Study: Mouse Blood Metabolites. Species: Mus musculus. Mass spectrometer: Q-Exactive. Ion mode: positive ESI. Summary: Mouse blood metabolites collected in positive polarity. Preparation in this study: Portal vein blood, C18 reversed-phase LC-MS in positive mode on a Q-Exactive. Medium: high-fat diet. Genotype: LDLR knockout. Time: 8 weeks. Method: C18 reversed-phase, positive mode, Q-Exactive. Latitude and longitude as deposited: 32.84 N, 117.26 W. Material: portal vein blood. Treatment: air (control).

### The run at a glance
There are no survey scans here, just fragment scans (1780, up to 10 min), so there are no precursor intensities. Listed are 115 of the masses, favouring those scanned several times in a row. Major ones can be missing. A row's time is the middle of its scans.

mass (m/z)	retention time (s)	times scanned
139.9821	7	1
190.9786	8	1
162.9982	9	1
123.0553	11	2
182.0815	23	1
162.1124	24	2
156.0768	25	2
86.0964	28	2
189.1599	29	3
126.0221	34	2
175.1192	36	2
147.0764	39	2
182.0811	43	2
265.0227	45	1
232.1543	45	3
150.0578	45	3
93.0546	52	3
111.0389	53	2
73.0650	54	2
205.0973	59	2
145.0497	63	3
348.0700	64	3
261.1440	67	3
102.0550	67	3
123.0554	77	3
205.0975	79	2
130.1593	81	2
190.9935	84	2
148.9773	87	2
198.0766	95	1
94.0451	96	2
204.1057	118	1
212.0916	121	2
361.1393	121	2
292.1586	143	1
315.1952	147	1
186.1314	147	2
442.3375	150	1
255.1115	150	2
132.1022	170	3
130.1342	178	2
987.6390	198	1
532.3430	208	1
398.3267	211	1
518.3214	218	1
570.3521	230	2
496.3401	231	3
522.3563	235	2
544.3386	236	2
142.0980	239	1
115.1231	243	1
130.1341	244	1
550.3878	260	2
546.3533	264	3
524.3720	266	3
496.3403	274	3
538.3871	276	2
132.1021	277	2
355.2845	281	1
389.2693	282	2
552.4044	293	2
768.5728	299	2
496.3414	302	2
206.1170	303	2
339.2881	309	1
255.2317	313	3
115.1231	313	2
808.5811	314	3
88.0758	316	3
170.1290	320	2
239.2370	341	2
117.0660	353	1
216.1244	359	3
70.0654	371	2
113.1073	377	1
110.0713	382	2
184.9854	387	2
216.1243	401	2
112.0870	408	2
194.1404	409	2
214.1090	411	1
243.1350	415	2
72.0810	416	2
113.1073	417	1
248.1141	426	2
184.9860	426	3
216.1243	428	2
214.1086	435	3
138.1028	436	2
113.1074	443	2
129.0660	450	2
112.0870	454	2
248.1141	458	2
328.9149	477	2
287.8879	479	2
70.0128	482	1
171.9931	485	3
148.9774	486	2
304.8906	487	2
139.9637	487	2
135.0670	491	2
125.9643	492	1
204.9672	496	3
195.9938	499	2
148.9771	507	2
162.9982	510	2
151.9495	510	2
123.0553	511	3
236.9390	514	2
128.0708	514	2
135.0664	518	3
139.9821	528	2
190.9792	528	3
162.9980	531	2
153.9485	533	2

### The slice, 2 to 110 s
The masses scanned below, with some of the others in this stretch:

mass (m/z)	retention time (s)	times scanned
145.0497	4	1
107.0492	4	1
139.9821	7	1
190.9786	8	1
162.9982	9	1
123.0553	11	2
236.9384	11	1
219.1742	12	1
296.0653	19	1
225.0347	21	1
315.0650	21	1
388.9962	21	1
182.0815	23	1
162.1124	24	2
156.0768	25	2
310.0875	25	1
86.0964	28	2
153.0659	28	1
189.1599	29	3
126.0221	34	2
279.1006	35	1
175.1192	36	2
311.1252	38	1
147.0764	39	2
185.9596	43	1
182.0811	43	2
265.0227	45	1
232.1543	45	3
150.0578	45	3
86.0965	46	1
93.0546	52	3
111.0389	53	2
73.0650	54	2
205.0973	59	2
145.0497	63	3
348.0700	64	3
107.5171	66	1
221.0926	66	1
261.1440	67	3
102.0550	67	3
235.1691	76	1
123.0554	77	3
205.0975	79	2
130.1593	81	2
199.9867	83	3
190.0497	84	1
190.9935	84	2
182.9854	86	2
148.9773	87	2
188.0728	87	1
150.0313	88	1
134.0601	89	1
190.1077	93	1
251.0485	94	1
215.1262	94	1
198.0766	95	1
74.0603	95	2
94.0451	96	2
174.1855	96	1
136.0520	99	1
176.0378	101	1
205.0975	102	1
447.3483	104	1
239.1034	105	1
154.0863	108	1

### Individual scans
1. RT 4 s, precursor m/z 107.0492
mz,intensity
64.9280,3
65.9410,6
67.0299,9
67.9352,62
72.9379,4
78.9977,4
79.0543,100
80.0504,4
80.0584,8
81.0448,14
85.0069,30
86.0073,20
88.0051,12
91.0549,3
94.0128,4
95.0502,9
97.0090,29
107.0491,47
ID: Composition C7H7O+; not identified further. Much of the strong signal is not assigned to this ion.

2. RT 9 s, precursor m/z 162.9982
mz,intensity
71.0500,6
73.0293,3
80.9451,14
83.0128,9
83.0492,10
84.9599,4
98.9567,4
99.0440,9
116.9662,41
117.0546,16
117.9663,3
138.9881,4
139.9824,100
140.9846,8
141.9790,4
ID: Reads as inorganic or metal-containing ion. This scan alone may not settle the call. Estimated probability 0.78.

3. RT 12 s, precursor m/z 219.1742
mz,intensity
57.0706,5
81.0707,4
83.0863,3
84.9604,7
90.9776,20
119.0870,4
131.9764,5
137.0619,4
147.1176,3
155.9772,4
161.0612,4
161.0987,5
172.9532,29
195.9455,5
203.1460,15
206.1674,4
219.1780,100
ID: By mass alone: 147.1176 C11H15+, 83.0863 C6H11+, 81.0707 C6H9+, 57.0706 C4H9+.

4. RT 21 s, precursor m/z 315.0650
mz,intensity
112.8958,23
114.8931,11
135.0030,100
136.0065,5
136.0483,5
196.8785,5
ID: Mass differences fit C6H12O6 to 135.0030. Ranked ion formulas (unconfirmed): C12H15N2O6S+ 0.18.

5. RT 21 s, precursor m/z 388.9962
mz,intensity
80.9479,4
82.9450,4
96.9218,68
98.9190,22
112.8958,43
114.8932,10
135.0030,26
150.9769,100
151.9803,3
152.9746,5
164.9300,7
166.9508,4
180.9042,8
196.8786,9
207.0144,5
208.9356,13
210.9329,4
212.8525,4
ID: Reads as inorganic or metal-containing ion. Estimated probability 0.80.

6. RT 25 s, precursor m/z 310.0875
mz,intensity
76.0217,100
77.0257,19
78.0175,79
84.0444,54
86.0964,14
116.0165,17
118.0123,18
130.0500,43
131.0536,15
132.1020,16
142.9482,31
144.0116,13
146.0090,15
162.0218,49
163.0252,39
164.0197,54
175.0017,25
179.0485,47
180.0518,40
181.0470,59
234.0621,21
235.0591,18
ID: By mass alone: 130.0500 C5H8NO3+, 86.0964 C5H12N+, 84.0444 C4H6NO+. Often a marker: 84.0444 (glutamate or glutamine fragment); isomers are possible.

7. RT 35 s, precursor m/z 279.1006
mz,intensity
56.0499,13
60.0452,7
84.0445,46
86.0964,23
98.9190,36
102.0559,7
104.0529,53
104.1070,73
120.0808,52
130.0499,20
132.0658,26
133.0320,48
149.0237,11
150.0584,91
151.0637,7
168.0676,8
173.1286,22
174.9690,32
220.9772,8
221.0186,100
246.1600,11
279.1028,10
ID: Composition C10H19N2O5S+; not identified further. Estimated probability 1.00. Likely class: Carboxylic acids and derivatives.
Peak assignments:
- 56.0499 C3H6N+
- 60.0452 C2H6NO+
- 84.0445 C4H6NO+ (loss of C6H13NO4S)
- 86.0964 C5H12N+ (loss of C5H7NO5S)
- 102.0559 C4H8NO2+ (loss of C6H11NO3S)
- 104.0529 C4H10NS+ (loss of C6H9NO5)
- 104.1070 C5H14NO+ (loss of C5H5NO4S)
- 120.0808 C8H10N+
- 130.0499 C5H8NO3+ (loss of C5H11NO2S)
- 132.0658 C5H10NO3+ (loss of C5H9NO2S)
- 133.0320 C5H9O2S+ (loss of C5H10N2O3)
- 149.0237 C8H5O3+
- 150.0584 C5H12NO2S+ (loss of C5H7NO3)
- 173.1286 C8H17N2O2+ (loss of C2H2O3S)
- 279.1028 C10H19N2O5S+ precursor

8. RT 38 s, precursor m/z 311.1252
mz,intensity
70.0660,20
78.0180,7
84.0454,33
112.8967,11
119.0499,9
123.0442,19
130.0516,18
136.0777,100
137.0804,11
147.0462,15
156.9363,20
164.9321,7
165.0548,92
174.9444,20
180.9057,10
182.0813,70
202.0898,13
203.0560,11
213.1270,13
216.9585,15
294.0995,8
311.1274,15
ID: Likely Glutamyltyrosine, NC(CCC(=O)NC(Cc1ccc(O)cc1)C(=O)O)C(=O)O (C14H18N2O6, [M+H]+). Estimated probability 0.85. Likely class: Carboxylic acids and derivatives.
Candidates for C14H18N2O6 [M+H]+, with the chance of each:
- 0.85 Glutamyltyrosine, NC(CCC(=O)NC(Cc1ccc(O)cc1)C(=O)O)C(=O)O
- 0.15 other
Peak assignments:
- 70.0660 C4H8N+
- 78.0180 CH4NO3+
- 84.0454 C4H6NO+
- 119.0499 C8H7O+ (loss of C6H12N2O5)
- 123.0442 C7H7O2+ (loss of C7H12N2O4)
- 130.0516 C8H6N2+•
- 165.0548 C9H9O3+ (piece *C(Cc1ccc(O)cc1)C(=O)O)
- 182.0813 C9H12NO3+ (piece *NC(Cc1ccc(O)cc1)C(=O)O)
- 203.0560 C8H11O6+ (loss of C6H8N2)
- 311.1274 C14H19N2O6+ precursor

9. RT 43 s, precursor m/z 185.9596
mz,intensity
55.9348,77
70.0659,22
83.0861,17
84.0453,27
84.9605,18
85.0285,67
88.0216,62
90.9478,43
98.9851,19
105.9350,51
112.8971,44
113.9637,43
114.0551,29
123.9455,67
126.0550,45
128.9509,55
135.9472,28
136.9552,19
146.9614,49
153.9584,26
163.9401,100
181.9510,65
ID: Reads as inorganic or metal-containing ion. Estimated probability 0.80.

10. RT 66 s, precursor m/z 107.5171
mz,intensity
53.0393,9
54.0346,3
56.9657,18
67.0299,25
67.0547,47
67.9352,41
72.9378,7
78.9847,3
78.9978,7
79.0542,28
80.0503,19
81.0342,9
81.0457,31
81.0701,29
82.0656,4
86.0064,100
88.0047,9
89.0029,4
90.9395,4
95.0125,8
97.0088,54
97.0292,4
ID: No annotation.

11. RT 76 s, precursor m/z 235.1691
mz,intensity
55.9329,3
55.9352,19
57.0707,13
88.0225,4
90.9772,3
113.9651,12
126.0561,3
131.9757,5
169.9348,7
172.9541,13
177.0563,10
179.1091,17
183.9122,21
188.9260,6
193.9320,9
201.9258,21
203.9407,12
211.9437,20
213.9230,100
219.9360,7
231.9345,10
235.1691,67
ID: Ion formula probably C15H23O2+. This spectrum alone may not be enough to confirm it. Much of the strong signal is not assigned to this ion.

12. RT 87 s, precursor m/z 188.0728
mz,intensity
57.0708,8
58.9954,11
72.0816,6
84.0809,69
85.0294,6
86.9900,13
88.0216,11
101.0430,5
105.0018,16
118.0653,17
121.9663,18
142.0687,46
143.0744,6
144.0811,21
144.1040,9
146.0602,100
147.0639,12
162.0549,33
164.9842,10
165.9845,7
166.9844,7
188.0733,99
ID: C8H14NO2S+; most likely C8H13NO2S as [M+H]+. No structure assigned.

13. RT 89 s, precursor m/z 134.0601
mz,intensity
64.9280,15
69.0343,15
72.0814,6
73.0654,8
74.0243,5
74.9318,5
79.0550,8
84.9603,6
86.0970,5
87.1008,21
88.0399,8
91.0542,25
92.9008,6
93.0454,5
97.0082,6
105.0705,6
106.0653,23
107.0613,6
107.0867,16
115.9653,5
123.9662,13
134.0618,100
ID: Mass differences fit CO to 106.0653, HNCO to 91.0542. By mass alone: 106.0653 C7H8N+, 91.0542 C7H7+, 79.0550 C6H7+, 72.0814 C4H10N+, 69.0343 C4H5O+. Often a marker: 91.0542 (benzyl or tropylium); isomers are possible.

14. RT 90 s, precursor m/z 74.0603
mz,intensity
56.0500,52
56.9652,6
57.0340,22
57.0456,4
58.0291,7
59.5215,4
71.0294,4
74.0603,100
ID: C3H8NO+; most likely C3H7NO as [M+H]+. No structure assigned. Estimated probability 0.99.
Candidates for C3H7NO [M+H]+, with the chance of each:
- 0.39 Aminoacetone, CC(=O)CN
- 0.04 Propanamide, CCC(N)=O
- 0.03 3-Aminopropanal, NCCC=O
- 0.54 other
Peak assignments:
- 56.0500 C3H6N+ (loss of H2O)
- 57.0340 C3H5O+ (loss of NH3)
- 58.0291 C2H4NO+ (loss of CH4)
- 74.0603 C3H8NO+ precursor

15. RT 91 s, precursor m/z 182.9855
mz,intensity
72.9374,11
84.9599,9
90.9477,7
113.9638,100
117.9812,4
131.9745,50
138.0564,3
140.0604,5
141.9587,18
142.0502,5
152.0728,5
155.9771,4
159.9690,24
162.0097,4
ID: Reads as inorganic or metal-containing ion. Estimated probability 0.80.

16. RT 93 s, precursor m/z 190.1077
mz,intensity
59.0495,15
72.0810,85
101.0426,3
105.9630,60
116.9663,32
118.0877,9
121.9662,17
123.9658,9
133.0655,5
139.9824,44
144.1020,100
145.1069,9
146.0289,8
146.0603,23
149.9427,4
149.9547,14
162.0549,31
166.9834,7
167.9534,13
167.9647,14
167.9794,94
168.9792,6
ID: Composition C8H16NO4+; not identified further. Much of the strong signal is not assigned to this ion.

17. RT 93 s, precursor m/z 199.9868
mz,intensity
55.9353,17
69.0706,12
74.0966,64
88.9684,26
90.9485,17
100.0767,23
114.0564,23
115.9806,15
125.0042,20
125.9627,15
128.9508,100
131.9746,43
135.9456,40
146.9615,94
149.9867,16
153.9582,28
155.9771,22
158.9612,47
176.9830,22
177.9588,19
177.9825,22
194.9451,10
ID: Reads as inorganic or metal-containing ion. Estimated probability 0.80.

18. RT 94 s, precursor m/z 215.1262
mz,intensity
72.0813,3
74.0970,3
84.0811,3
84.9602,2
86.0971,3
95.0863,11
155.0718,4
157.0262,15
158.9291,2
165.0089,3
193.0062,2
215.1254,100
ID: By mass alone: 86.0971 C5H12N+, 84.0811 C5H10N+, 74.0970 C4H12N+, 72.0813 C4H10N+. Often a marker: 86.0971 (leucine or isoleucine immonium), 84.0811 (lysine or pipecolate immonium); isomers are possible.

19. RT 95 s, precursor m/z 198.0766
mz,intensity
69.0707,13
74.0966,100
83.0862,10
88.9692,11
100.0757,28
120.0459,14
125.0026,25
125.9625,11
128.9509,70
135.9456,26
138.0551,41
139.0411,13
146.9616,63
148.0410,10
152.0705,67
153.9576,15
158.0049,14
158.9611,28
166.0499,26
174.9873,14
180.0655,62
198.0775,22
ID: Ion formula probably C9H12NO4+. This scan alone may not settle the call.

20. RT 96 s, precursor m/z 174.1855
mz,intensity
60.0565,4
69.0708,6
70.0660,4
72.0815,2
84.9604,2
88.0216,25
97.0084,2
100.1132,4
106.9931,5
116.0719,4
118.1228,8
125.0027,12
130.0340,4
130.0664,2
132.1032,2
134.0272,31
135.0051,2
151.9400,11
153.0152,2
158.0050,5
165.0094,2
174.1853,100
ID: Composition C10H24NO+; not identified further.

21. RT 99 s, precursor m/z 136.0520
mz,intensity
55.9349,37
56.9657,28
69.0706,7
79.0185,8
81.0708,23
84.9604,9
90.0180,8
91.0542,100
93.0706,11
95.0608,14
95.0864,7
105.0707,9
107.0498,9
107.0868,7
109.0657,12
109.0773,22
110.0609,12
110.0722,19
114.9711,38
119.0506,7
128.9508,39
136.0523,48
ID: By mass alone: 107.0498 C7H7O+, 91.0542 C7H7+, 81.0708 C6H9+, 79.0185 C5H3O+, 69.0706 C5H9+. Often a marker: 91.0542 (benzyl or tropylium); isomers are possible.

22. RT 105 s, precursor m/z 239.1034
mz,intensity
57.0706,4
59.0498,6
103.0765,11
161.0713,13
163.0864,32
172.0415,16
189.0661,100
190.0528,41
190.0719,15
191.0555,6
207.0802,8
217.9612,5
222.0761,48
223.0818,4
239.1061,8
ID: Mass differences fit NH3 to 222.0761. By mass alone: 103.0765 C5H11O2+, 59.0498 C3H7O+.

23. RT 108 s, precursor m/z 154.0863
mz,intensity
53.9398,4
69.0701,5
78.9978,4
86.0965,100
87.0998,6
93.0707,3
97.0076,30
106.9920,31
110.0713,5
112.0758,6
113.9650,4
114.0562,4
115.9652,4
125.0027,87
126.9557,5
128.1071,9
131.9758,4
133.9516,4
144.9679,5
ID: Ion formula probably C8H12NO2+. Much of the strong signal is not assigned to this ion.

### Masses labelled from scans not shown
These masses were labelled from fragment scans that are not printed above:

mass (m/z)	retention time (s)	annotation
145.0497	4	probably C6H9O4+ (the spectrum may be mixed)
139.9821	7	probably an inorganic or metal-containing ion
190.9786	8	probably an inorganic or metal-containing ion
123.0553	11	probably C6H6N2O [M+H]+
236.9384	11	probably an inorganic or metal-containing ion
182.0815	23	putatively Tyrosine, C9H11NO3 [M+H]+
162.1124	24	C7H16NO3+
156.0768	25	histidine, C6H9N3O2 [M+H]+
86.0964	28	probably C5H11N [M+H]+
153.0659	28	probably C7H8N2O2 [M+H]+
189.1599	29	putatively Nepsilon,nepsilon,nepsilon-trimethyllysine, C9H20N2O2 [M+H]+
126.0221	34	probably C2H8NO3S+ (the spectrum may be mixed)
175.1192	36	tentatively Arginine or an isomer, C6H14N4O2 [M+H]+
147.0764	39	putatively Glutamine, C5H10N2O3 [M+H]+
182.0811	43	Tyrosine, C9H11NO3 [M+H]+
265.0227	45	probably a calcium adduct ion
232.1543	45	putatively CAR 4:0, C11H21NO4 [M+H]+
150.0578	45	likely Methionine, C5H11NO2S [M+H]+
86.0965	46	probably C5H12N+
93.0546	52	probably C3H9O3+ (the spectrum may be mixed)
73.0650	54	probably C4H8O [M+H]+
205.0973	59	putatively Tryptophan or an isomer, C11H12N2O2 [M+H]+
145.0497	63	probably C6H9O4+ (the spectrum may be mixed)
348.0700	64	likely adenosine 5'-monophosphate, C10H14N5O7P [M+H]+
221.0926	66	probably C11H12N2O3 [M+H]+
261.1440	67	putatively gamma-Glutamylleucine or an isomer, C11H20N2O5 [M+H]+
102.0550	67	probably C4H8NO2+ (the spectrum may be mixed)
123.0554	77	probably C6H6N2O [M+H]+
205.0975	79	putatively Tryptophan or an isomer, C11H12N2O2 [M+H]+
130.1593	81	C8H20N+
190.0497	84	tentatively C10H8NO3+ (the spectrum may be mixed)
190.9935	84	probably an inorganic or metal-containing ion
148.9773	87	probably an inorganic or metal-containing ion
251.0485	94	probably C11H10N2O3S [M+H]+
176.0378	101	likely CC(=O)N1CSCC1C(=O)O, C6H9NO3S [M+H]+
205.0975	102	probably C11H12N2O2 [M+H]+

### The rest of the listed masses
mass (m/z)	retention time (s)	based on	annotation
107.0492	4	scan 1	probably C7H7O+ (the spectrum may be mixed)
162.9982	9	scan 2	probably an inorganic or metal-containing ion
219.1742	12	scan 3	unassigned
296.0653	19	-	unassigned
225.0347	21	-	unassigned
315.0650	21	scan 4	unassigned
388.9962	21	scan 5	probably an inorganic or metal-containing ion
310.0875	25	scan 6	unassigned
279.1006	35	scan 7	C10H19N2O5S+
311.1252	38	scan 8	likely Glutamyltyrosine, C14H18N2O6 [M+H]+
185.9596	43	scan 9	probably an inorganic or metal-containing ion
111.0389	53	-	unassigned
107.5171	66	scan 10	unassigned
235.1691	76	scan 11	tentatively C15H23O2+ (the spectrum may be mixed)
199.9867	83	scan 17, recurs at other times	probably an inorganic or metal-containing ion (perhaps background, or a peak's tail)
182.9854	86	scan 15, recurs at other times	probably an inorganic or metal-containing ion (perhaps background, or a peak's tail)
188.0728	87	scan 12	probably C8H13NO2S [M+H]+
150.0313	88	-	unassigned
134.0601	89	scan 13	unassigned
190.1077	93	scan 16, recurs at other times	probably C8H16NO4+ (the spectrum may be mixed) (perhaps background, or a peak's tail)
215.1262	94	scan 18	unassigned
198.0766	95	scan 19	tentatively C9H12NO4+
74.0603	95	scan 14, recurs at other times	probably C3H7NO [M+H]+ (perhaps background, or a peak's tail)
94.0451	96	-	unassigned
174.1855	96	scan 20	probably C10H24NO+
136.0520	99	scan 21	unassigned
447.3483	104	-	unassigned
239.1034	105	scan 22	unassigned
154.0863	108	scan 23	tentatively C8H12NO2+ (the spectrum may be mixed)